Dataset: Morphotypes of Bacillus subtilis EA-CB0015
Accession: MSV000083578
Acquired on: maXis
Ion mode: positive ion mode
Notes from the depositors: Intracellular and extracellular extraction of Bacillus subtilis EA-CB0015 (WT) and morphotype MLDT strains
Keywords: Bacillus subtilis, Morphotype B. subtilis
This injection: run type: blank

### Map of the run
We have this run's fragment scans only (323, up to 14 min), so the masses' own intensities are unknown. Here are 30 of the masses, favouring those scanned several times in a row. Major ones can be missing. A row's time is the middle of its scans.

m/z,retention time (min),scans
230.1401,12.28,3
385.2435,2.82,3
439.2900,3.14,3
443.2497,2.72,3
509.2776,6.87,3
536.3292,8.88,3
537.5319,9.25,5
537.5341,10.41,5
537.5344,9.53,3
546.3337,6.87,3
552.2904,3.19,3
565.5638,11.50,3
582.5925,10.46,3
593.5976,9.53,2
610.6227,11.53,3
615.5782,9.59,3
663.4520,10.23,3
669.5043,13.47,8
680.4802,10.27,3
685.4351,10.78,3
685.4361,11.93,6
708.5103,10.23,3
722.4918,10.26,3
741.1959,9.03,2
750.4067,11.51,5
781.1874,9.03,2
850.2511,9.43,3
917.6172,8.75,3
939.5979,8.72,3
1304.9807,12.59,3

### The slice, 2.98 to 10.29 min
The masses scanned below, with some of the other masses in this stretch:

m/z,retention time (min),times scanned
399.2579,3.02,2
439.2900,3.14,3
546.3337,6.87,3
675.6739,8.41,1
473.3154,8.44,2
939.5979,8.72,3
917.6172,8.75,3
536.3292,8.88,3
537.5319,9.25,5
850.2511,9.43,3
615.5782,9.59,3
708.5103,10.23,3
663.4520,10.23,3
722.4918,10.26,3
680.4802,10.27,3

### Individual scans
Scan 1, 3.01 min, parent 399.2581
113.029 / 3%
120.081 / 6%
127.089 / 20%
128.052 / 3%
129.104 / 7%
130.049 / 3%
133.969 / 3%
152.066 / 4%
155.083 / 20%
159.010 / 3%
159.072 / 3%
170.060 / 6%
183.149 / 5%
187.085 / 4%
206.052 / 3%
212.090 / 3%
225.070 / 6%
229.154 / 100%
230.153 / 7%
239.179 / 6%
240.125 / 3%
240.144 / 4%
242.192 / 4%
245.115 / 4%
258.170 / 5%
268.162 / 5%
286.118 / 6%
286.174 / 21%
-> Ion C19H35N4O5+, likely [M+H]+ of C19H34N4O5; structure open. (p = 0.91). Class: Polypeptides.
Annotated peaks: 120.081 C8H10N+ | 129.104 C6H13N2O+ | 155.083 C7H11N2O2+ | 170.060 C11H8NO+ | 183.149 C10H19N2O+ | 229.154 C11H21N2O3+ (loss of C8H14N2O2) | 245.115 C10H17N2O5+ (loss of C9H18N2) | 258.170 C13H24NO4+ (loss of C6H11N3O)

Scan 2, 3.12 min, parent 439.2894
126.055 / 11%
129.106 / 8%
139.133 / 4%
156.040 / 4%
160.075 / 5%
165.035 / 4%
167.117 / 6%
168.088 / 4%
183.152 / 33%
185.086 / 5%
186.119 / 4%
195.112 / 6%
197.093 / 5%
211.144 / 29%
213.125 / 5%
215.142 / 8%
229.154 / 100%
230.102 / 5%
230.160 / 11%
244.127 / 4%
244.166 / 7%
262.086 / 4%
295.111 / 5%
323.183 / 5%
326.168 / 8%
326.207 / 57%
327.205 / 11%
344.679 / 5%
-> Ion C22H39N4O5+, likely [M+H]+ of C22H38N4O5; structure open. (p = 0.94).
Annotated peaks: 126.055 C6H8NO2+ | 156.040 C5H6N3O3+ | 168.088 C5H14NO5+ | 195.112 C10H15N2O2+ | 197.093 C9H13N2O3+ | 211.144 C11H19N2O2+ | 213.125 C10H17N2O3+ | 229.154 C11H21N2O3+ | 244.166 C11H22N3O3+ (loss of C11H17NO2) | 326.207 C16H28N3O4+ (loss of C6H11NO)
Ranked candidates for C22H38N4O5 [M+H]+: CC(C)CC(N)C(=O)N1CCCC1C(=O)N1CCCC1C(=O)NC(CC(C)C)C(=O)O (0.13) | CCC(C)C(N)C(=O)N1CCCC1C(=O)N1CCCC1C(=O)NC(CC(C)C)C(=O)O (in silico) (0.06) | CCC(C)C(N)C(=O)N1CCCC1C(=O)N1CCCC1C(=O)NC(C(=O)O)C(C)CC (in silico) (0.05) | CCC(C)C(NC(=O)C1CCCN1C(=O)C1CCCN1C(=O)C(N)CC(C)C)C(=O)O (in silico) (0.04) | none of these (0.72)

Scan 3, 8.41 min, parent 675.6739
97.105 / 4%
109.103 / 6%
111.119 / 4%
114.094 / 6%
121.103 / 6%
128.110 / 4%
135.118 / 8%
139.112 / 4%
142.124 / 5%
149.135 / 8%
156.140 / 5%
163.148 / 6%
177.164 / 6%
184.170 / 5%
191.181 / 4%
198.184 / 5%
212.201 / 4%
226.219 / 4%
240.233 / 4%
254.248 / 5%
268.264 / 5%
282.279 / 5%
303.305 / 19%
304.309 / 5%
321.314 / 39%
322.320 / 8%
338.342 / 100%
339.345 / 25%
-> Ion formula C44H87N2O2+; adduct and structure open. (p = 0.99).
Annotated peaks: 121.103 C9H13+ | 135.118 C10H15+ | 142.124 C8H16NO+ | 156.140 C9H18NO+ | 163.148 C12H19+ | 177.164 C13H21+ | 184.170 C11H22NO+ | 191.181 C14H23+ | 198.184 C12H24NO+ | 212.201 C13H26NO+ | 240.233 C15H30NO+ | 254.248 C16H32NO+ | 268.264 C17H34NO+ | 282.279 C18H36NO+ | 303.305 C22H39+ | 321.314 C22H41O+ | 338.342 C22H44NO+

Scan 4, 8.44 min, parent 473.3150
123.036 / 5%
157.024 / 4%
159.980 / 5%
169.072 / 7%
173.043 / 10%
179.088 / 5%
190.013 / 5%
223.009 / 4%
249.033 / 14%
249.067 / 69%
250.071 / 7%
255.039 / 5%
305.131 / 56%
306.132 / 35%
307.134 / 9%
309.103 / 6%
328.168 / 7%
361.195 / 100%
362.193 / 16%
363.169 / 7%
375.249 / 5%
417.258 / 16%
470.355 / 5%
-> Ion C29H46O3P+, likely [M+H]+ of C29H45O3P; structure open. (p = 0.90).
Annotated peaks: 249.067 C13H14O3P+ | 305.131 C17H22O3P+ (loss of C12H24) | 361.195 C21H30O3P+ (loss of C8H16) | 417.258 C25H38O3P+ (loss of C4H8)
Ranked candidates for C29H45O3P [M+H]+: CC(C)(C)c1ccc(OP(C)(=O)Oc2ccc(C(C)(C)C)cc2C(C)(C)C)c(C(C)(C)C)c1 (0.25) | bis(2,4-ditert-butylphenyl) methyl phosphite, COP(Oc1ccc(C(C)(C)C)cc1C(C)(C)C)Oc1ccc(C(C)(C)C)cc1C(C)(C)C (0.14) | Cc1cc(C(C)(C)C)c(OP(O)Oc2ccc(C(C)(C)C)cc2C(C)(C)C)c(C(C)(C)C)c1 (0.11) | none of these (0.50)

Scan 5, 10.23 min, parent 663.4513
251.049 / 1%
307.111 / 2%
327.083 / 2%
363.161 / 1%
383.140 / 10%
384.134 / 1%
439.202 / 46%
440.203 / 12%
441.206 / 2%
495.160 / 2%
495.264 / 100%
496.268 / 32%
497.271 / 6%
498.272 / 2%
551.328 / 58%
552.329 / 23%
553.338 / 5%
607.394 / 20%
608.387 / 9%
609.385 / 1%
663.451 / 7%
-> Neutral formula C42H63O4P ([M+H]+); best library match Tris(2,4-di-tert-butylphenyl)phosphate, SMILES CC(C)(C)c1ccc(OP(=O)(Oc2ccc(C(C)(C)C)cc2C(C)(C)C)Oc2ccc(C(C)(C)C)cc2C(C)(C)C)c(C(C)(C)C)c1.
Annotated peaks: 383.140 C22H24O4P+ | 439.202 C26H32O4P+ | 495.264 C30H40O4P+ (loss of C12H24) | 551.328 C34H48O4P+ (loss of C8H16) | 607.394 C38H56O4P+ (loss of C4H8) | 663.451 C42H64O4P+ precursor

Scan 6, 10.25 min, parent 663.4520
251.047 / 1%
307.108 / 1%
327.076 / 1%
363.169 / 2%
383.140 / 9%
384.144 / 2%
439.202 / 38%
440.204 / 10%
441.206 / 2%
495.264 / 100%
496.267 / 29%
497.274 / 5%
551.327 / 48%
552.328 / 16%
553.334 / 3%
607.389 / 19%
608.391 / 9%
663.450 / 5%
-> [M+H]+ of Tris(2,4-di-tert-butylphenyl)phosphate (C42H63O4P); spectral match. CC(C)(C)c1ccc(OP(=O)(Oc2ccc(C(C)(C)C)cc2C(C)(C)C)Oc2ccc(C(C)(C)C)cc2C(C)(C)C)c(C(C)(C)C)c1.
Annotated peaks: 327.076 C18H16O4P+ | 383.140 C22H24O4P+ | 439.202 C26H32O4P+ | 495.264 C30H40O4P+ (loss of C12H24) | 551.327 C34H48O4P+ (loss of C8H16) | 607.389 C38H56O4P+ (loss of C4H8) | 663.450 C42H64O4P+ precursor

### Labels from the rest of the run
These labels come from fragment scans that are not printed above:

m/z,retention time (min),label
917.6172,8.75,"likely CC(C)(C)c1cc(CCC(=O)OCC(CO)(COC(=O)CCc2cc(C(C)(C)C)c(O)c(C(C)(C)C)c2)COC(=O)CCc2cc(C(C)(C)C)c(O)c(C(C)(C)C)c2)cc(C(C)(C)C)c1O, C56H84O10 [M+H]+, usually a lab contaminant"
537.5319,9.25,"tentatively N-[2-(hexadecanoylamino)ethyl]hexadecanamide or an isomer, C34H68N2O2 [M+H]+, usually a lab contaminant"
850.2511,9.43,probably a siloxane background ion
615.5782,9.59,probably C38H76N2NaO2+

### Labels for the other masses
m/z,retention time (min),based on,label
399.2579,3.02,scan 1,probably C19H34N4O5 [M+H]+
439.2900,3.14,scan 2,probably C22H38N4O5 [M+H]+
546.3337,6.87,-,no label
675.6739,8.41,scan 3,C44H87N2O2+
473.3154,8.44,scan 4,probably C29H45O3P [M+H]+
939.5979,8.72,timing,"probably [M+Na]+ of the molecule that gives 917.6172 (C56H84O10), usually a lab contaminant"
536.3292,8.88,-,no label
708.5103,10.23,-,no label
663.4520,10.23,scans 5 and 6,"putatively Tris(2,4-di-tert-butylphenyl)phosphate, C42H63O4P [M+H]+, usually a lab contaminant"
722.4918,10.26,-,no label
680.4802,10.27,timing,"probably [M+NH4]+ of the molecule that gives 663.4520 (putatively Tris(2,4-di-tert-butylphenyl)phosphate), usually a lab contaminant"

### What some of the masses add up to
- At 8.75 min, 2 masses probably come from one molecule, likely CC(C)(C)c1cc(CCC(=O)OCC(CO)(COC(=O)CCc2cc(C(C)(C)C)c(O)c(C(C)(C)C)c2)COC(=O)CCc2cc(C(C)(C)C)c(O)c(C(C)(C)C)c2)cc(C(C)(C)C)c1O (C56H84O10), usually a lab contaminant: 917.6172 [M+H]+ and 939.5979 [M+Na]+.
- At 10.23 min, 2 masses probably come from one molecule, putatively Tris(2,4-di-tert-butylphenyl)phosphate (C42H63O4P), usually a lab contaminant: 663.4520 [M+H]+ and 680.4802 [M+NH4]+.